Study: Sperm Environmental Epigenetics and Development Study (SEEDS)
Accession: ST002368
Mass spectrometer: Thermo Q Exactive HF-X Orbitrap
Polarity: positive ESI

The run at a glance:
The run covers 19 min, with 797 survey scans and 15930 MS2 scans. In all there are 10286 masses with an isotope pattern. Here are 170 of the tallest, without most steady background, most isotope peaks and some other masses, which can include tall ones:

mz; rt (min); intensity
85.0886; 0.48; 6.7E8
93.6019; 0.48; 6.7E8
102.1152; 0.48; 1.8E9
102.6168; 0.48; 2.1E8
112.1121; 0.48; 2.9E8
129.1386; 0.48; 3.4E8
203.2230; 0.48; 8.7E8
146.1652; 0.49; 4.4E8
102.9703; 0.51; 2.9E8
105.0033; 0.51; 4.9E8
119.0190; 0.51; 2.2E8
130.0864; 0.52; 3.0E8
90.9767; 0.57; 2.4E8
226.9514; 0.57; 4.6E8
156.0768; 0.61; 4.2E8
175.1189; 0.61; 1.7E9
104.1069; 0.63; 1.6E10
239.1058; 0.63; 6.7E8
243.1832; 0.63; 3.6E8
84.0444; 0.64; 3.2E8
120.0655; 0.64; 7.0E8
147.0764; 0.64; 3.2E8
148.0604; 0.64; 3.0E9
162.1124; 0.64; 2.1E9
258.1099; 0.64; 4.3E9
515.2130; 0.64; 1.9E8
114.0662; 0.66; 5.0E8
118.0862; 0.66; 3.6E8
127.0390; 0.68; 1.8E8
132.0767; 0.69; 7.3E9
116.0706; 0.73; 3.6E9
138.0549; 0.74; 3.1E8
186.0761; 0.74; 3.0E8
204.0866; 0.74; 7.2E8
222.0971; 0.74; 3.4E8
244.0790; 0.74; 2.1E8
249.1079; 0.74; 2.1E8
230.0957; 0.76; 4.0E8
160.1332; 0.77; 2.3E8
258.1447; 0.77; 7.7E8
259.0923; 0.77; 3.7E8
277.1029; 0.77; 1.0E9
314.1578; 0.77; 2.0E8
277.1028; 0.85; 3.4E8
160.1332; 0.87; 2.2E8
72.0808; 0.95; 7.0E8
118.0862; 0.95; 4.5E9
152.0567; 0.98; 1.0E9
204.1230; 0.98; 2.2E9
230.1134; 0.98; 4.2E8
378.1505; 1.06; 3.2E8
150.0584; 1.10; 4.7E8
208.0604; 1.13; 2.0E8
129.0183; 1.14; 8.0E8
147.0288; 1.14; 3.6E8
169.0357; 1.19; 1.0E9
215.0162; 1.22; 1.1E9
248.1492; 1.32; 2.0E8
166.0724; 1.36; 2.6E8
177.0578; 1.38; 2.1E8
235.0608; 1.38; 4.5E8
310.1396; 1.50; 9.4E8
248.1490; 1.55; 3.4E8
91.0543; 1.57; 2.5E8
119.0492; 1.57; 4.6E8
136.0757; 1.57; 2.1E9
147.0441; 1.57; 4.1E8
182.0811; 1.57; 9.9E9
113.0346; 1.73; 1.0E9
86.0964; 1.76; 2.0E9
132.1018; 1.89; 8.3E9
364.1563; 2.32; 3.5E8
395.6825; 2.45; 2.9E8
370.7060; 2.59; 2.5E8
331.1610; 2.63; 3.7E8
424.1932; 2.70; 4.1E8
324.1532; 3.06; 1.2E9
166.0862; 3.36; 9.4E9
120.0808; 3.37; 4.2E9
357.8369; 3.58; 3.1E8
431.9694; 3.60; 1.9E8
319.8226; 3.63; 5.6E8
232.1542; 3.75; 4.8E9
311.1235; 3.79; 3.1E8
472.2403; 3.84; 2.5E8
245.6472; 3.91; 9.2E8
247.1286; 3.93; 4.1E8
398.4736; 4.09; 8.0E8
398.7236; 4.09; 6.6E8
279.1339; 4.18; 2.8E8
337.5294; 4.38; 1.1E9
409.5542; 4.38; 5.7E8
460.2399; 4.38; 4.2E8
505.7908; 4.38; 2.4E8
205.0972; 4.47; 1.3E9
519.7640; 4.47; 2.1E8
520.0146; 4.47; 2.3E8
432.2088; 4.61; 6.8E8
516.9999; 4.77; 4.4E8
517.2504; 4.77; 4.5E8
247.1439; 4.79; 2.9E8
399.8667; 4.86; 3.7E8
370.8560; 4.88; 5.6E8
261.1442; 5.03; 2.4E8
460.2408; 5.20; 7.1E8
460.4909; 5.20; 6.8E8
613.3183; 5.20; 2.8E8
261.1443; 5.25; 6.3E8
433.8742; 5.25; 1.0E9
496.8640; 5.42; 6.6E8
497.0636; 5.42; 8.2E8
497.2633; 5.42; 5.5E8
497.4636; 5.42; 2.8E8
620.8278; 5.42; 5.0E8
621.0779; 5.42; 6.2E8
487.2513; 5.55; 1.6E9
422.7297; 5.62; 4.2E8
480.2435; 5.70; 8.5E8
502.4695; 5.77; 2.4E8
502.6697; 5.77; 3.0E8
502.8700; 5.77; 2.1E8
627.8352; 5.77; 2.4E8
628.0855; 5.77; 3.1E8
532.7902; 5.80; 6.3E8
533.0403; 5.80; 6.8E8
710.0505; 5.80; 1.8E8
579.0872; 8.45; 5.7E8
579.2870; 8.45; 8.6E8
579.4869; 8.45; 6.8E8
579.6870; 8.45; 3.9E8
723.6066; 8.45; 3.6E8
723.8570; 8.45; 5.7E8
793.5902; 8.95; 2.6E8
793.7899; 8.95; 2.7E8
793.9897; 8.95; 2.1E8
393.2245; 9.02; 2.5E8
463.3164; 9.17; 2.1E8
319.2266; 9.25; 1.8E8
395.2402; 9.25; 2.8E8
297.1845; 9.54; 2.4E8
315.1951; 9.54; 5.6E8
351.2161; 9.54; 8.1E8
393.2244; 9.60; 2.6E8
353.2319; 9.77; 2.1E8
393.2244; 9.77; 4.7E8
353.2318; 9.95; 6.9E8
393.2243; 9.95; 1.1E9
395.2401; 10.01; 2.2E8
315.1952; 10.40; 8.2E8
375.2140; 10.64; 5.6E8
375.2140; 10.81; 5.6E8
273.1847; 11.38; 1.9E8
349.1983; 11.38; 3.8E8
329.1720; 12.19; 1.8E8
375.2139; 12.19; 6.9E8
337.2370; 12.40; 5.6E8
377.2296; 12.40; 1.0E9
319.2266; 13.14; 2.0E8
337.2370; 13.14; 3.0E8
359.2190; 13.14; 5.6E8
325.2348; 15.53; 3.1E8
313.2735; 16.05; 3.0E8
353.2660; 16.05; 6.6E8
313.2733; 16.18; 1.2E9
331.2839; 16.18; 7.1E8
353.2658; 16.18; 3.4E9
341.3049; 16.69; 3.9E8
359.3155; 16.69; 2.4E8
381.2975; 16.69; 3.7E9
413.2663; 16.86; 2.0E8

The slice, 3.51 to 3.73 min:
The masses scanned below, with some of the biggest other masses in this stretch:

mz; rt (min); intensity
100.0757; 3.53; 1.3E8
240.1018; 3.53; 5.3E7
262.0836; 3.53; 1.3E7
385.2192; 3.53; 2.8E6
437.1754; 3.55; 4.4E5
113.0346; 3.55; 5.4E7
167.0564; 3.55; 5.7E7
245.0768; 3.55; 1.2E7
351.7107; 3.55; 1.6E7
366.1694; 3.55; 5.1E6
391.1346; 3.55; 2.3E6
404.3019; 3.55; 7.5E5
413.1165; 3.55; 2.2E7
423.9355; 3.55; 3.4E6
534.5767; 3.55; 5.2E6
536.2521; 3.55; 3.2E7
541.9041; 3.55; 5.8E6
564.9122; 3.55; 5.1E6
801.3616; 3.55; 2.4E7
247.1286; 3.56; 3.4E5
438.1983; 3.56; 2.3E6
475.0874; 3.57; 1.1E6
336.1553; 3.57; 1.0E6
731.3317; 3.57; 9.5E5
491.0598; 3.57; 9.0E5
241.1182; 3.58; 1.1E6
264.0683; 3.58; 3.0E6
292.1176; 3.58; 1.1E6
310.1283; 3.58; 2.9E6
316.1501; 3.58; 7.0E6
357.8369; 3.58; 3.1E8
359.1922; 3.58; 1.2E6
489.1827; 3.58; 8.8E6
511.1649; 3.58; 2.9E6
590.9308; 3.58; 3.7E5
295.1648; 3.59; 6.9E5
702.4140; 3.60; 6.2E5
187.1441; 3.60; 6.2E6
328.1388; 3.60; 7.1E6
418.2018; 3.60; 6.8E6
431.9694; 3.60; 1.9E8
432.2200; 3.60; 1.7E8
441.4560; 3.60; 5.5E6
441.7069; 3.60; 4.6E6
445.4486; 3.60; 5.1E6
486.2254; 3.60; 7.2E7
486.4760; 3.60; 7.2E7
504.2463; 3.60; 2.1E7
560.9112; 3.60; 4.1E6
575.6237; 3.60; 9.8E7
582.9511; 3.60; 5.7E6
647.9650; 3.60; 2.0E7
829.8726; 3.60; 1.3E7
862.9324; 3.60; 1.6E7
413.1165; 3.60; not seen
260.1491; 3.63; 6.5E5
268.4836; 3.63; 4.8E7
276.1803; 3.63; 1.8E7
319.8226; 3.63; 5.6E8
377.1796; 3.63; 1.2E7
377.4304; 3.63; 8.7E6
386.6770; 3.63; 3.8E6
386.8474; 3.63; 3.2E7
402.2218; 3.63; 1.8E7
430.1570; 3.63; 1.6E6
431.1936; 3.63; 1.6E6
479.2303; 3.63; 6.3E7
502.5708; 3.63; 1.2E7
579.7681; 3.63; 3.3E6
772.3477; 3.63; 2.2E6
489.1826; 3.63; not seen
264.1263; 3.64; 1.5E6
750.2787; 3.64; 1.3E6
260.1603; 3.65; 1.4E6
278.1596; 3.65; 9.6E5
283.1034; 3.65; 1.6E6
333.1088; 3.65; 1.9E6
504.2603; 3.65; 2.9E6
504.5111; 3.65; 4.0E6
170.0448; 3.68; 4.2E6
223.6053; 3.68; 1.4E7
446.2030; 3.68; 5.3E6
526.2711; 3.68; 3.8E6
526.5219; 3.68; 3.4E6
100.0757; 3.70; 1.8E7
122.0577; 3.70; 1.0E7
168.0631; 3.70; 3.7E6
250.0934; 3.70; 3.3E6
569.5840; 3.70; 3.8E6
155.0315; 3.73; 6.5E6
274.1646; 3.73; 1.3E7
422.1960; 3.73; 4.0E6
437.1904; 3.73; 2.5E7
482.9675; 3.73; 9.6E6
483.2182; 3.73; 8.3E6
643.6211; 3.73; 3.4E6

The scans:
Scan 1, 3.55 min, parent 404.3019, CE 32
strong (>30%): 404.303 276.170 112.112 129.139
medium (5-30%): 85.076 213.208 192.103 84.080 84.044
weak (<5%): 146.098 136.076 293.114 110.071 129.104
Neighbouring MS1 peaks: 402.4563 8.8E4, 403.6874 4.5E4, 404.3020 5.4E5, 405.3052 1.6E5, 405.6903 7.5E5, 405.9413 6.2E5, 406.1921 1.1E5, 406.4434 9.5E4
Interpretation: By mass alone: 136.076 C8H10NO+, 129.139 C7H17N2+, 112.112 C7H14N+, 110.071 C5H8N3+, 85.076 C4H9N2+, 84.044 C4H6NO+. Formula candidates: C22H38N5O2+ 0.29.

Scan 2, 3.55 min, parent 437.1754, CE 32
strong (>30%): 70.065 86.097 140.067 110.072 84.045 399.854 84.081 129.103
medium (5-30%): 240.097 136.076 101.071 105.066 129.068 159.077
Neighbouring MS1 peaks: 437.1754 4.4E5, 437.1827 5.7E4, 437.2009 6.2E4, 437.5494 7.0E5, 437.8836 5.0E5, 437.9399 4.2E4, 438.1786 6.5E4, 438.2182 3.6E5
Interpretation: By mass alone: 136.076 C8H10NO+, 129.103 C6H13N2O+, 110.072 C5H8N3+, 105.066 C3H9N2O2+, 101.071 C4H9N2O+, 86.097 C5H12N+, 84.081 C5H10N+, 84.045 C4H6NO+, 70.065 C4H8N+. Commonly read as 136.076 (tyrosine immonium), 110.072 (histidine immonium), 86.097 (leucine or isoleucine immonium), though other structures fit. The spectrum may be mixed.

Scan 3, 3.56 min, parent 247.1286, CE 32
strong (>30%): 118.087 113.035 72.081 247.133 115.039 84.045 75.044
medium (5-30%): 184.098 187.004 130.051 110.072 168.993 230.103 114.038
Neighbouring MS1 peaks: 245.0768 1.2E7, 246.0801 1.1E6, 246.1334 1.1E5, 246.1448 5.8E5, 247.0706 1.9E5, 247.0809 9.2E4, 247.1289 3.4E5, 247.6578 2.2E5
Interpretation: Losses from the precursor: C5H7NO3 to 118.087. Formula candidates: C10H19N2O5+ 0.94. Top candidate: [M+H]+ of C10H18N2O5. Under C10H19N2O5+: assigned product ions: 230.103 C10H16NO5+, 184.098 C9H14NO3+, 130.051 C5H8NO3+, 118.087 C5H12NO2+, 115.039 C5H7O3+, 113.035 C4H5N2O2+, 84.045 C4H6NO+, 75.044 C3H7O2+, 72.081 C4H10N+. The spectrum may be mixed.

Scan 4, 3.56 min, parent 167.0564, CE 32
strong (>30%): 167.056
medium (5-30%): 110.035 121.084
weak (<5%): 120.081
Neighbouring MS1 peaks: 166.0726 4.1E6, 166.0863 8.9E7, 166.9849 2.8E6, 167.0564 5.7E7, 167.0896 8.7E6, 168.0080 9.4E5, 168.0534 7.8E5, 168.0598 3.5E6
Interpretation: Likely 1-Methylxanthine, Cn1c(=O)[nH]c2nc[nH]c2c1=O (C6H6N4O2, [M+H]+). Confidence 0.88.
Assigned peaks: 110.035 C4H4N3O+ (C2H3NO lost); 167.056 C6H7N4O2+ (precursor)
Candidates for C6H6N4O2 [M+H]+, with the chance of each: 1-Methylxanthine, Cn1c(=O)[nH]c2nc[nH]c2c1=O, p=88%; something else, p=12%

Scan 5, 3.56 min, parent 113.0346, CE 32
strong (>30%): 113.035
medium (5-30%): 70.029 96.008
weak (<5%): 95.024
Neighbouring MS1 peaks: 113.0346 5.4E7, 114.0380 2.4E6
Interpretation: Likely Uracil, O=c1cc[nH]c(=O)[nH]1 or a close isomer (C4H4N2O2, [M+H]+). Confidence 0.80.
Assigned peaks: 70.029 C3H4NO+ (HNCO lost); 95.024 C4H3N2O+ (H2O lost); 96.008 C4H2NO2+ (NH3 lost); 113.035 C4H5N2O2+ (precursor)
Candidates for C4H4N2O2 [M+H]+, with the chance of each: Uracil, O=c1cc[nH]c(=O)[nH]1, p=40%; something else, p=60%

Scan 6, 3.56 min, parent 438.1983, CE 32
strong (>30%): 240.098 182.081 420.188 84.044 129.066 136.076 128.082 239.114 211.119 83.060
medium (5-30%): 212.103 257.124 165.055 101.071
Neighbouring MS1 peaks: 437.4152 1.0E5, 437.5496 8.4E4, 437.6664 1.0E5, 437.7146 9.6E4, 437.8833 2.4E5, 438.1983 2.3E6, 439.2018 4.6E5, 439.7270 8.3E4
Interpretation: Tentatively NC(=O)CCC(N)C(=O)NC(CCC(N)=O)C(=O)NC(Cc1ccc(O)cc1)C(=O)O or a related isomer (C19H27N5O7, [M+H]+). Confidence 0.65.
Assigned peaks: 83.060 C4H7N2+; 84.044 C4H6NO+; 101.071 C4H9N2O+; 128.082 C5H10N3O+; 129.066 C5H9N2O2+; 136.076 C8H10NO+; 165.055 C9H9O3+; 182.081 C9H12NO3+; 211.119 C9H15N4O2+; 212.103 C9H14N3O3+; 239.114 C10H15N4O3+; 240.098 C10H14N3O4+; 420.188 C19H26N5O6+ (H2O lost)

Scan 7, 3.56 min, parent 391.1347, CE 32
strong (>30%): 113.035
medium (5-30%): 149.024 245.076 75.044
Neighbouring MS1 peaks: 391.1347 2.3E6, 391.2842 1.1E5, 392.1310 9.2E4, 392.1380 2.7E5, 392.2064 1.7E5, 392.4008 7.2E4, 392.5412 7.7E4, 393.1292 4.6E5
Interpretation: Likely formula C15H22N2O10 ([M+H]+, ion C15H23N2O10+). Confidence 0.96.
Assigned peaks: 75.044 C3H7O2+; 113.035 C4H5N2O2+; 149.024 C8H5O3+

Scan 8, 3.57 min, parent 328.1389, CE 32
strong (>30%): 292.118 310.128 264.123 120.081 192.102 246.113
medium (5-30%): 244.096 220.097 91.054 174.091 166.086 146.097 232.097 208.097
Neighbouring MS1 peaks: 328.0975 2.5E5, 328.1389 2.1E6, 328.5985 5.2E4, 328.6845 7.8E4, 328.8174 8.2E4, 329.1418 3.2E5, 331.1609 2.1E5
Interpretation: Likely formula C15H21NO7 ([M+H]+, ion C15H22NO7+). Confidence 0.99. Class: Carboxylic acids and derivatives.
Assigned peaks: 91.054 C7H7+; 120.081 C8H10N+; 146.097 C10H12N+; 166.086 C9H12NO2+; 174.091 C11H12NO+; 192.102 C11H14NO2+; 208.097 C11H14NO3+; 220.097 C12H14NO3+; 232.097 C13H14NO3+; 244.096 C14H14NO3+; 246.113 C14H16NO3+; 264.123 C14H18NO4+ (CH2O2 + H2O lost); 292.118 C15H18NO5+ (2 H2O lost); 310.128 C15H20NO6+ (H2O lost)
Candidates for C15H21NO7 [M+H]+, with the chance of each: O=CC(NC(Cc1ccccc1)C(=O)O)C(O)C(O)C(O)CO, p=28%; NC(Cc1ccccc1)C(=O)OC(C=O)C(O)C(O)C(O)CO, p=3%; something else, p=69%

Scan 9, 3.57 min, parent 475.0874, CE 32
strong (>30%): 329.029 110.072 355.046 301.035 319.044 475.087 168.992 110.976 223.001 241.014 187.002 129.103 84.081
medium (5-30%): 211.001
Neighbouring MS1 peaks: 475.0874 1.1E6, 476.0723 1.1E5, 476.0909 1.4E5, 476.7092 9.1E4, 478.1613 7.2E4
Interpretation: Losses from the precursor: C6H10O4 to 329.029. By mass alone: 129.103 C6H13N2O+, 110.072 C5H8N3+, 84.081 C5H10N+. Commonly read as 110.072 (histidine immonium), 84.081 (lysine or pipecolate immonium), though other structures fit.

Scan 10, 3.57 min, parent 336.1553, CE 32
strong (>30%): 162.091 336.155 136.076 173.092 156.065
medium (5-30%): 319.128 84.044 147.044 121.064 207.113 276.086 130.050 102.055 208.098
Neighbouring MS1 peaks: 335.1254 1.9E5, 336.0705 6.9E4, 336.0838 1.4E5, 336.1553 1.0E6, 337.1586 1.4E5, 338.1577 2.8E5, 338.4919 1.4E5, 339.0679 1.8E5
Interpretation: Composition C16H22N3O5+; not identified further. Confidence 0.99.
Assigned peaks: 84.044 C4H6NO+; 102.055 C4H8NO2+; 121.064 C8H9O+; 130.050 C5H8NO3+; 136.076 C8H10NO+; 147.044 C9H7O2+; 156.065 C7H10NO3+; 162.091 C10H12NO+; 173.092 C7H13N2O3+; 207.113 C11H15N2O2+; 276.086 C14H14NO5+ (C2H8N2 lost); 319.128 C16H19N2O5+ (NH3 lost); 336.155 C16H22N3O5+ (precursor)

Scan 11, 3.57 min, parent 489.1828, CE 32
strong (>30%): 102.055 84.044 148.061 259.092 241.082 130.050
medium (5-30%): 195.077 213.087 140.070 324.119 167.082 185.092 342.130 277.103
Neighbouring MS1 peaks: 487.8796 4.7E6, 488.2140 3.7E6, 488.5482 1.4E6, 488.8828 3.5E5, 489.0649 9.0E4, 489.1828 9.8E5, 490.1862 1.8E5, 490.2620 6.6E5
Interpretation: Likely formula C19H28N4O11 ([M+H]+, ion C19H29N4O11+). Confidence 0.84. The spectrum may be mixed.
Assigned peaks: 84.044 C4H6NO+; 102.055 C4H8NO2+; 130.050 C5H8NO3+; 140.070 C7H10NO2+; 148.061 C5H10NO4+; 167.082 C8H11N2O2+; 185.092 C8H13N2O3+; 195.077 C9H11N2O3+; 213.087 C9H13N2O4+; 241.082 C10H13N2O5+; 259.092 C10H15N2O6+; 277.103 C10H17N2O7+; 324.119 C14H18N3O6+; 342.130 C14H20N3O7+
Candidates, with the chance of each: CC(O)C(NC(=O)C1CCC(=O)N1)C(=O)NC(CCC(=O)O)C(=O)NC(CCC(=O)O)C(=O)O as [M+H]+ (in silico), p=8%; CC(O)C(NC(=O)C(N)CCC(=O)O)C(=O)NC(CCC(=O)O)C(=O)NC(CCC(=O)O)C(=O)O as [M+H-H2O]+ (in silico), p=4%; something else, p=88%

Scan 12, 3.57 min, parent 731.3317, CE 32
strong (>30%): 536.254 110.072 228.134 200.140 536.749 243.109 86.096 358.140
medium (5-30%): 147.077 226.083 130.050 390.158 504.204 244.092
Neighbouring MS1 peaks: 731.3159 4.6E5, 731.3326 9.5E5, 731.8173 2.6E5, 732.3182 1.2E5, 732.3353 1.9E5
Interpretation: By mass alone: 147.077 C5H11N2O3+, 130.050 C5H8NO3+, 86.096 C5H12N+. Commonly read as 86.096 (leucine or isoleucine immonium), though other structures fit.

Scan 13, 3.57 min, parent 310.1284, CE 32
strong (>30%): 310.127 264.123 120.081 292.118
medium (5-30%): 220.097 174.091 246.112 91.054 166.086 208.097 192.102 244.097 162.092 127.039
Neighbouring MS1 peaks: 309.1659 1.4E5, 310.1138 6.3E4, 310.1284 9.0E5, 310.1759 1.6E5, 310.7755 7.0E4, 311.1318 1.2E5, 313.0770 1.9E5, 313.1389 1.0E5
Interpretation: Elutes with scan 8, and together they fit one molecule, C15H21NO7, as [M+H]+ there and [M+H-H2O]+ here. The ion is then C15H20NO6+.
Assigned peaks: 91.054 C7H7+; 120.081 C8H10N+; 127.039 C6H7O3+; 162.092 C10H12NO+; 166.086 C9H12NO2+; 174.091 C11H12NO+; 192.102 C11H14NO2+; 208.097 C11H14NO3+; 220.097 C12H14NO3+ (C3H6O3 lost); 244.097 C14H14NO3+; 246.112 C14H16NO3+ (CH2O2 + H2O lost); 264.123 C14H18NO4+ (CH2O2 lost); 292.118 C15H18NO5+ (H2O lost); 310.127 C15H20NO6+ (precursor)

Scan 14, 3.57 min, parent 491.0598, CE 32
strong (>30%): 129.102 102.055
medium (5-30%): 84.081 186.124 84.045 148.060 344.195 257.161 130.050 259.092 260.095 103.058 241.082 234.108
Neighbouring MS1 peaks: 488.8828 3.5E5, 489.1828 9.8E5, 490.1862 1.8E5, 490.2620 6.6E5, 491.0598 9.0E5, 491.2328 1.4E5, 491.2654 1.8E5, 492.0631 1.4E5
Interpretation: By mass alone: 148.060 C5H10NO4+, 130.050 C5H8NO3+, 129.102 C6H13N2O+, 102.055 C4H8NO2+, 84.081 C5H10N+, 84.045 C4H6NO+. Commonly read as 84.081 (lysine or pipecolate immonium), 84.045 (glutamate or glutamine fragment), though other structures fit.

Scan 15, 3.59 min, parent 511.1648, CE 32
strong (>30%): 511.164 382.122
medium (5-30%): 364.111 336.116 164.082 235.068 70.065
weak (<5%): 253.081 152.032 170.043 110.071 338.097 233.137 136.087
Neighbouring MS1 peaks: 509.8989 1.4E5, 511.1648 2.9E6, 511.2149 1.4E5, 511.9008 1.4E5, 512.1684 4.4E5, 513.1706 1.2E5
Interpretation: Appears at about the same time as scan 11, and together they fit one molecule, C19H28N4O11, as [M+H]+ there and [M+Na]+ here. That would make the ion C19H28N4NaO11+.
Assigned peaks: 70.065 C4H8N+; 110.071 C5H8N3+; 136.087 C7H10N3+; 152.032 C5H7NNaO3+; 164.082 C8H10N3O+; 170.043 C5H9NNaO4+; 233.137 C10H18N4NaO+; 235.068 C6H11N4O6+; 253.081 C9H14N2NaO5+; 336.116 C13H19N3NaO6+; 364.111 C14H19N3NaO7+; 382.122 C14H21N3NaO8+; 511.164 C19H28N4NaO11+ (precursor)

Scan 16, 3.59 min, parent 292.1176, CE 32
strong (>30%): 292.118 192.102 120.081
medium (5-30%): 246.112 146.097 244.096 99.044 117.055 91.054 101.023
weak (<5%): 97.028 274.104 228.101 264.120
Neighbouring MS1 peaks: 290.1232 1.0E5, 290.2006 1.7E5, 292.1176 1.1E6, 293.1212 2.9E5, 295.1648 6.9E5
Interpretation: Elutes with scan 8, and the two masses fit one molecule, C15H21NO7, as [M+H]+ there and [M+H-2H2O]+ here. The ion is then C15H18NO5+.
Assigned peaks: 91.054 C7H7+; 97.028 C5H5O2+; 99.044 C5H7O2+; 101.023 C4H5O3+; 117.055 C5H9O3+; 120.081 C8H10N+; 146.097 C10H12N+; 192.102 C11H14NO2+; 246.112 C14H16NO3+ (CH2O2 lost); 292.118 C15H18NO5+ (precursor)

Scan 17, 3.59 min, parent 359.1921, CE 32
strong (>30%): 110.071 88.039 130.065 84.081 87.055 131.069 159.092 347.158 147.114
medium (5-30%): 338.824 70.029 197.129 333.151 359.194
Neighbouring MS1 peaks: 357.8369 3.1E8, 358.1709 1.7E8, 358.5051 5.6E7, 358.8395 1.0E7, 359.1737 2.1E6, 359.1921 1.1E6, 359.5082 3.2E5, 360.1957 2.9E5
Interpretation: By mass alone: 130.065 C9H8N+, 110.071 C5H8N3+, 88.039 C3H6NO2+, 87.055 C3H7N2O+, 84.081 C5H10N+, 70.029 C3H4NO+. Commonly read as 130.065 (indole methylene), 110.071 (histidine immonium), 84.081 (lysine or pipecolate immonium), though other structures fit. Formula candidates: C15H27N4O6+ 0.19. The spectrum may be mixed.

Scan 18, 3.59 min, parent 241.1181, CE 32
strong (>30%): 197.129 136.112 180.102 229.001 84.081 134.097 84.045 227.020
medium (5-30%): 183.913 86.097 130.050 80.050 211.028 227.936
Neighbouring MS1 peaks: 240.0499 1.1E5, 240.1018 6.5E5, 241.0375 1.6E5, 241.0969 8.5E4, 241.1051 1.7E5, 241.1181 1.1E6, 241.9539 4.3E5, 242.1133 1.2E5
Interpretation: Best ion formula, uncertain: C11H17N2O4+. This spectrum alone may not be enough to confirm it. Confidence 0.74.
Assigned peaks: 80.050 C5H6N+; 84.045 C4H6NO+; 84.081 C5H10N+; 86.097 C5H12N+; 130.050 C5H8NO3+; 134.097 C9H12N+; 136.112 C9H14N+; 180.102 C10H14NO2+ (CH3NO2 lost); 197.129 C10H17N2O2+ (CO2 lost)

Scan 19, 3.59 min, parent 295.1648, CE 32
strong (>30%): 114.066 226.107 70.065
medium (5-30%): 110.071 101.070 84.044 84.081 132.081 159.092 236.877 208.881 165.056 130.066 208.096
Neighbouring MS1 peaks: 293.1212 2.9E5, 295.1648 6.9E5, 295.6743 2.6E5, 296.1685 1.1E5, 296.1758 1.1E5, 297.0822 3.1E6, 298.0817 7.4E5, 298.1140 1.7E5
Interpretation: By mass alone: 159.092 C10H11N2+, 132.081 C9H10N+, 130.066 C9H8N+, 114.066 C4H8N3O+, 110.071 C5H8N3+, 101.070 C4H9N2O+, 84.081 C5H10N+, 84.044 C4H6NO+, 70.065 C4H8N+. Commonly read as 159.092 (tryptophan immonium), 130.066 (indole methylene), 110.071 (histidine immonium), though other structures fit.

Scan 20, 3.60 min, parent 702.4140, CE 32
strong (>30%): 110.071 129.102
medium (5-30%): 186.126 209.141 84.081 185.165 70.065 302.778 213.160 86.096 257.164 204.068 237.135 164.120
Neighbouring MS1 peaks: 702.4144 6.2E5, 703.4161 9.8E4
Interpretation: By mass alone: 129.102 C6H13N2O+, 110.071 C5H8N3+, 86.096 C5H12N+, 84.081 C5H10N+, 70.065 C4H8N+. Commonly read as 110.071 (histidine immonium), 84.081 (lysine or pipecolate immonium), 70.065 (proline immonium), though other structures fit.

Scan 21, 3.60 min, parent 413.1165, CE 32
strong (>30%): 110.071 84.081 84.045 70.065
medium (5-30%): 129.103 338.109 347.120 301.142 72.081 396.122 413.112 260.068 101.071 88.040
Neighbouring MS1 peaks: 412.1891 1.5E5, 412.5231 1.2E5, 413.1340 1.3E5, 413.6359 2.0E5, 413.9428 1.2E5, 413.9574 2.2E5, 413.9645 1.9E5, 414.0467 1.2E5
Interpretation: Likely formula C15H22N2O10 ([M+Na]+, ion C15H22N2NaO10+). This scan alone may not settle the call. Confidence 0.91.
Assigned peaks: 70.065 C4H8N+; 72.081 C4H10N+; 84.045 C4H6NO+; 84.081 C5H10N+; 88.040 C3H6NO2+; 101.071 C4H9N2O+; 129.103 C6H13N2O+; 260.068 C14H12O5+•; 338.109 C12H20NO10+ (C3H2NNa lost); 413.112 C15H22N2NaO10+ (precursor)

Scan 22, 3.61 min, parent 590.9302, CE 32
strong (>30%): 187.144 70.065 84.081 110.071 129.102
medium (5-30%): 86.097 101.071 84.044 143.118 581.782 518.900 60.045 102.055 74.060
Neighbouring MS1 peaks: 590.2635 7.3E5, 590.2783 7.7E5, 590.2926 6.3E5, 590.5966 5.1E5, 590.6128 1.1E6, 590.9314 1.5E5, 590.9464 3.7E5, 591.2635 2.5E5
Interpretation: By mass alone: 143.118 C7H15N2O+, 129.102 C6H13N2O+, 110.071 C5H8N3+, 102.055 C4H8NO2+, 101.071 C4H9N2O+, 86.097 C5H12N+, 84.081 C5H10N+, 84.044 C4H6NO+, 74.060 C3H8NO+, 70.065 C4H8N+, 60.045 C2H6NO+. Commonly read as 110.071 (histidine immonium), 86.097 (leucine or isoleucine immonium), 84.081 (lysine or pipecolate immonium), though other structures fit. The spectrum may be mixed.

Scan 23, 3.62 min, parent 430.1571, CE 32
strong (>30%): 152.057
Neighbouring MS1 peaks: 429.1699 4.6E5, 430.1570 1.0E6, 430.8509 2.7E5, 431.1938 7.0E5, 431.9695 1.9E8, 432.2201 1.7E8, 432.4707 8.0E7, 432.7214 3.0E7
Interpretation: Likely formula C16H23N5O9 ([M+H]+, ion C16H24N5O9+). Confidence 0.78.
Assigned peaks: 152.057 C5H6N5O+

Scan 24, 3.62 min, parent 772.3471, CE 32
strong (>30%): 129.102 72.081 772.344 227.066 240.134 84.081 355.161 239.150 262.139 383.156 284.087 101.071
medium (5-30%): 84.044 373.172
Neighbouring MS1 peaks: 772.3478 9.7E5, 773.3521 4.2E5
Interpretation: Likely formula C31H49N9O14 ([M+H]+, ion C31H50N9O14+). Confidence 0.83.
Assigned peaks: 72.081 C4H10N+; 84.044 C4H6NO+; 84.081 C5H10N+; 101.071 C4H9N2O+; 129.102 C6H13N2O+; 227.066 C9H11N2O5+; 240.134 C11H18N3O3+; 262.139 C10H20N3O5+; 284.087 C11H14N3O6+; 772.344 C31H50N9O14+ (precursor)
Candidates for C31H49N9O14 [M+H]+, with the chance of each: CC(C)C(NC(=O)CNC(=O)C(CC(=O)O)NC(=O)C1CCC(=O)N1)C(=O)NC(CCC(N)=O)C(=O)NC(CCCCN)C(=O)NC(CC(=O)O)C(=O)O (in silico), p=15%; something else, p=85%

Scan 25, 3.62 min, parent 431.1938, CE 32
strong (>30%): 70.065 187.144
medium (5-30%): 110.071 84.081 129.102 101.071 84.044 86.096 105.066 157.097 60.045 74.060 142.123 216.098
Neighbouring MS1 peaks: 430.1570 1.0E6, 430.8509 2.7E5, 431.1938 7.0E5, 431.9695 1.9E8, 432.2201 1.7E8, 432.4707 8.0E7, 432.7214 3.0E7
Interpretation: By mass alone: 157.097 C7H13N2O2+, 142.123 C8H16NO+, 129.102 C6H13N2O+, 110.071 C5H8N3+, 105.066 C3H9N2O2+, 101.071 C4H9N2O+, 86.096 C5H12N+, 84.081 C5H10N+, 84.044 C4H6NO+, 74.060 C3H8NO+, 70.065 C4H8N+, 60.045 C2H6NO+. Commonly read as 110.071 (histidine immonium), 86.096 (leucine or isoleucine immonium), 84.081 (lysine or pipecolate immonium), though other structures fit. The spectrum may be mixed.

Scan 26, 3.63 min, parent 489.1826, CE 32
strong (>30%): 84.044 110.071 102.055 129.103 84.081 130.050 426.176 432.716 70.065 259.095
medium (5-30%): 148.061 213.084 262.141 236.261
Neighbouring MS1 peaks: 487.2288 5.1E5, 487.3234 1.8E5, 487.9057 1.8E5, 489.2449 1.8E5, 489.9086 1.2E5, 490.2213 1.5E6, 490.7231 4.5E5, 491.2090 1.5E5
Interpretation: Best ion formula, uncertain: C19H29N4O11+. This ion alone may not settle the call. Confidence 0.57.
Assigned peaks: 70.065 C4H8N+; 84.044 C4H6NO+; 84.081 C5H10N+; 102.055 C4H8NO2+; 110.071 C5H8N3+; 129.103 C6H13N2O+; 130.050 C5H8NO3+; 148.061 C5H10NO4+; 213.084 C4H13N4O6+; 259.095 C13H13N3O3+•; 426.176 C18H26N4O8+•

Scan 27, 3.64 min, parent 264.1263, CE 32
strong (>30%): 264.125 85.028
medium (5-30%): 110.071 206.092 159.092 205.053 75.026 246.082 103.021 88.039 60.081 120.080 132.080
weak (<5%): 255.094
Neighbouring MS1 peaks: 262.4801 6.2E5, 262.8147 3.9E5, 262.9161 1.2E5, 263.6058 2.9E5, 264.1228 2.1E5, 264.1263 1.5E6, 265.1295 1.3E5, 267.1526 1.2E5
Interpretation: Composition C11H22NO4S+; not identified further. Confidence 0.95. Class: Fatty Acyls. This scan alone may not settle the call.
Assigned peaks: 60.081 C3H10N+; 75.026 C3H7S+; 85.028 C4H5O2+; 88.039 C3H6NO2+; 103.021 C4H7OS+; 120.080 C8H10N+; 132.080 C9H10N+; 205.053 C8H13O4S+ (C3H9N lost); 264.125 C11H22NO4S+ (precursor)

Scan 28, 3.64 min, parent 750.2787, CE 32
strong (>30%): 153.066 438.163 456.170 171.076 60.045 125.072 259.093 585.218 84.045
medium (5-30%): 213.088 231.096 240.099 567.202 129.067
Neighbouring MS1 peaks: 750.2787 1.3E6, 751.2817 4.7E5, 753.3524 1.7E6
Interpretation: By mass alone: 171.076 C7H11N2O3+, 153.066 C7H9N2O2+, 84.045 C4H6NO+, 60.045 C2H6NO+. Commonly read as 84.045 (glutamate or glutamine fragment), though other structures fit.

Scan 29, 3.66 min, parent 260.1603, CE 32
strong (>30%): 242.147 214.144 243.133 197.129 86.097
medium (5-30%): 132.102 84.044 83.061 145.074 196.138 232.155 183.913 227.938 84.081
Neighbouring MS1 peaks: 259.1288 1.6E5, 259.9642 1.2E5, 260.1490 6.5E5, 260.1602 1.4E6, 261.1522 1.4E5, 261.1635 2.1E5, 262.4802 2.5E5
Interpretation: Likely formula C11H21N3O4 ([M+H]+, ion C11H22N3O4+). Confidence 0.83.
Assigned peaks: 83.061 C4H7N2+; 84.044 C4H6NO+; 84.081 C5H10N+; 86.097 C5H12N+; 132.102 C6H14NO2+; 197.129 C10H17N2O2+ (CH5NO2 lost); 243.133 C11H19N2O4+ (NH3 lost)

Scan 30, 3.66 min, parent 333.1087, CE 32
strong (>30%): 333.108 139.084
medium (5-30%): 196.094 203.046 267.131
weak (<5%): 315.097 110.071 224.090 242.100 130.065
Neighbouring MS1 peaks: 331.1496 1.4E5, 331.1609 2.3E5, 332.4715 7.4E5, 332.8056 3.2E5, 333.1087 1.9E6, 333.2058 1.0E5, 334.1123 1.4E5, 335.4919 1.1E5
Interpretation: Likely formula C11H22N2O6S ([M+Na]+, ion C11H22N2NaO6S+). Confidence 0.88. Class: Carboxylic acids and derivatives.
Assigned peaks: 130.065 C9H8N+; 139.084 C5H12N2NaO+; 196.094 C8H15NNaO3+; 203.046 C5H12N2NaO3S+; 224.090 C9H15NNaO4+; 242.100 C9H17NNaO5+ (C2H5NOS lost); 267.131 C11H20N2NaO4+ (H2O2S lost); 333.108 C11H22N2NaO6S+ (precursor)
Candidates for C11H22N2O6S [M+Na]+, with the chance of each: CC(C)(CO)C(O)C(=O)NCCC(=O)NCCS(=O)O (in silico), p=22%; something else, p=78%

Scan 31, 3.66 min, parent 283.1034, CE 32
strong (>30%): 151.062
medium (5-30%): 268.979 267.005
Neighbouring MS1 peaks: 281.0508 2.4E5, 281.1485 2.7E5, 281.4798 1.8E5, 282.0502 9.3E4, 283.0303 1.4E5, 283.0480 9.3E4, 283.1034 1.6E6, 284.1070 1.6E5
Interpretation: Likely formula C11H14N4O5 ([M+H]+, ion C11H15N4O5+). Confidence 0.72.
Assigned peaks: 151.062 C6H7N4O+

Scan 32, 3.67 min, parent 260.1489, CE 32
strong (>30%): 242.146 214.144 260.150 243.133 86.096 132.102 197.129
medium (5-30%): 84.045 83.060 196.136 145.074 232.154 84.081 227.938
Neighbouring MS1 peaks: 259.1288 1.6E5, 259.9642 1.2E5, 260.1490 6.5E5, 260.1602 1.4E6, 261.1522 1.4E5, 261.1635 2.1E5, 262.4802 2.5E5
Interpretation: Best ion formula, uncertain: C12H22NO5+. Confidence 0.73. The spectrum may be mixed.
Assigned peaks: 84.045 C4H6NO+; 84.081 C5H10N+; 86.096 C5H12N+; 132.102 C6H14NO2+; 214.144 C11H20NO3+ (CH2O2 lost); 232.154 C11H22NO4+ (CO lost); 260.150 C12H22NO5+ (precursor)

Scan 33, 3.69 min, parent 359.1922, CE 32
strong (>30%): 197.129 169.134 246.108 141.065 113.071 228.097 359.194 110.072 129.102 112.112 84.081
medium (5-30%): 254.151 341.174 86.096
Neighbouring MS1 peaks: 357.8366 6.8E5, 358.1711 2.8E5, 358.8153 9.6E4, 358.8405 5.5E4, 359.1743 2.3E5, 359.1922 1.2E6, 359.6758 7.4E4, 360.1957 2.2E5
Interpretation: Best ion formula, uncertain: C15H27N4O6+. Confidence 0.57.
Assigned peaks: 84.081 C5H10N+; 86.096 C5H12N+; 110.072 C5H8N3+; 112.112 C7H14N+; 113.071 C5H9N2O+; 129.102 C6H13N2O+; 141.065 C6H9N2O2+; 169.134 C9H17N2O+; 197.129 C10H17N2O2+; 246.108 C9H16N3O5+; 254.151 C12H20N3O3+; 359.194 C15H27N4O6+ (precursor)

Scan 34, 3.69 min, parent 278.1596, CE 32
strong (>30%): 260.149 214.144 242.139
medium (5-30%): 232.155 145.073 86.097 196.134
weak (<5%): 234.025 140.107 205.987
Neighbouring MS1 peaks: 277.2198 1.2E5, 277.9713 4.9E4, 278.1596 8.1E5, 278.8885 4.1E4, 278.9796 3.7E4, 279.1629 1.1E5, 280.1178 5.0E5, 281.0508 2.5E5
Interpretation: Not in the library, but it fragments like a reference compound (CC(C)CC(NC(C=O)C(O)C(O)C(O)CO)C(=O)O) offset by -15.9949 = -O. So [M+H]+ of C12H23NO6. The link is tentative.
Assigned peaks: 86.097 C5H12N+; 140.107 C8H14NO+; 196.134 C11H18NO2+; 214.144 C11H20NO3+ (CH2O2 + H2O lost); 232.155 C11H22NO4+ (CH2O2 lost); 242.139 C12H20NO4+ (2 H2O lost); 260.149 C12H22NO5+ (H2O lost)

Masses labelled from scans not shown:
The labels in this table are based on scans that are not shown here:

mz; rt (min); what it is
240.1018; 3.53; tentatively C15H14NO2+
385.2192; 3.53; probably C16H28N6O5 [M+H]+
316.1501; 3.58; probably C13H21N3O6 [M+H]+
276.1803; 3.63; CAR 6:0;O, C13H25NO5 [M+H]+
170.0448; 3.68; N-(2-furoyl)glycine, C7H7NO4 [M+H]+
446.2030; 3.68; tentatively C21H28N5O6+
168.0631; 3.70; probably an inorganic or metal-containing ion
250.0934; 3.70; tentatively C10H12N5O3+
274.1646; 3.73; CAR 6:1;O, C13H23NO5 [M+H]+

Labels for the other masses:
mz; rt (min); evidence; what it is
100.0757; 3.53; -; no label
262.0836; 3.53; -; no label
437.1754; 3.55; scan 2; no label
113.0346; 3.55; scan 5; likely Uracil or an isomer, C4H4N2O2 [M+H]+
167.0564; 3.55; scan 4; likely 1-Methylxanthine, C6H6N4O2 [M+H]+
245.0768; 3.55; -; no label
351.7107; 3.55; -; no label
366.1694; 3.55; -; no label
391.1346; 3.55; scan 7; probably C15H22N2O10 [M+H]+
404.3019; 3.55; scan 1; no label
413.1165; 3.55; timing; probably [M+Na]+ of the molecule that gives 391.1346 (C15H22N2O10)
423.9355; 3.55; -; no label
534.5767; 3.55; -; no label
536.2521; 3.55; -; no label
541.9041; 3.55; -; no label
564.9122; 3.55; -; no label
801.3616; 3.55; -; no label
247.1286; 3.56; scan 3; no label
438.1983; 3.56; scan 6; tentatively NC(=O)CCC(N)C(=O)NC(CCC(N)=O)C(=O)NC(Cc1ccc(O)cc1)C(=O)O or an isomer, C19H27N5O7 [M+H]+
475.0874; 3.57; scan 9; no label
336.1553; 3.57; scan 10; C16H22N3O5+
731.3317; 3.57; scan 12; no label
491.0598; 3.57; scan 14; no label
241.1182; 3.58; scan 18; tentatively C11H17N2O4+
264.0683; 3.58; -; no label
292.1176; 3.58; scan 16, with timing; probably [M+H-2H2O]+ of the molecule that gives 328.1388 (C15H21NO7)
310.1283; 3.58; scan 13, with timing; probably [M+H-H2O]+ of the molecule that gives 328.1388 (C15H21NO7)
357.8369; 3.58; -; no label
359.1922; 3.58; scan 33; tentatively C15H27N4O6+
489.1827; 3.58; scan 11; probably C19H28N4O11 [M+H]+ (the spectrum may be mixed)
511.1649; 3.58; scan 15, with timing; probably [M+Na]+ of the molecule that gives 489.1827 (C19H28N4O11)
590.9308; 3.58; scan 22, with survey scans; probably an isotope peak of 590.2633
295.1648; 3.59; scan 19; no label
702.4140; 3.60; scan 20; no label
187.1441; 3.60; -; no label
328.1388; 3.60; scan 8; probably C15H21NO7 [M+H]+
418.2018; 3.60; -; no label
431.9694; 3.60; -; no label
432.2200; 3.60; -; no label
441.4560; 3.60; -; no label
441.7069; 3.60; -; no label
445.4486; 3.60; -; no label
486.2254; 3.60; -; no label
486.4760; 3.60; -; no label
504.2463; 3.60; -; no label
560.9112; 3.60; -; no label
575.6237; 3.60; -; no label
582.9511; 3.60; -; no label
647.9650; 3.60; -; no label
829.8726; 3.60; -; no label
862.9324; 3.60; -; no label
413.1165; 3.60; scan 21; probably C15H22N2O10 [M+Na]+ (not in the survey scan, so doubtful)
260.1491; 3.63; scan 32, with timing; probably [M+H-H2O]+ of the molecule that gives 278.1596 (C12H23NO6)
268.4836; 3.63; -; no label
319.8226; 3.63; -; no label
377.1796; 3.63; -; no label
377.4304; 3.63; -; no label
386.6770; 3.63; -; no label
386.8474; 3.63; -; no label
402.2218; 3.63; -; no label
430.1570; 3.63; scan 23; probably C16H23N5O9 [M+H]+
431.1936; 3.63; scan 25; no label
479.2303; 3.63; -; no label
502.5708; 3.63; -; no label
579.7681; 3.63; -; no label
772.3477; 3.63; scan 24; probably C31H49N9O14 [M+H]+
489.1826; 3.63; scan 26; tentatively C19H29N4O11+ (not in the survey scan, so doubtful)
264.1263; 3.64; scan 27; probably C11H22NO4S+
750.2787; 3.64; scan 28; no label
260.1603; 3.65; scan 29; probably C11H21N3O4 [M+H]+
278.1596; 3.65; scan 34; probably C12H23NO6 [M+H]+
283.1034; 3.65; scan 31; probably C11H14N4O5 [M+H]+
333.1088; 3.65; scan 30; probably C11H22N2O6S [M+Na]+
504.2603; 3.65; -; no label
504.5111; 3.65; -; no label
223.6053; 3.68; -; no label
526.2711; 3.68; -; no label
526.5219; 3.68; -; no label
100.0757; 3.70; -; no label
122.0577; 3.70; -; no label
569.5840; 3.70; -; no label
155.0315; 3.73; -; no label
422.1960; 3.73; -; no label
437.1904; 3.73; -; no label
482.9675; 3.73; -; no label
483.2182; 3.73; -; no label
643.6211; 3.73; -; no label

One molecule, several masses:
- At 3.55 min, 2 masses probably come from one molecule, C15H22N2O10: 391.1346 [M+H]+ and 413.1165 [M+Na]+.
- At 3.58 min, 2 masses probably come from one molecule, C19H28N4O11: 489.1827 [M+H]+ and 511.1649 [M+Na]+.
- At 3.60 min, 3 masses probably come from one molecule, C15H21NO7: 328.1388 [M+H]+, 310.1283 [M+H-H2O]+ and 292.1176 [M+H-2H2O]+.
- At 3.65 min, 2 masses probably come from one molecule, C12H23NO6: 278.1596 [M+H]+ and 260.1491 [M+H-H2O]+.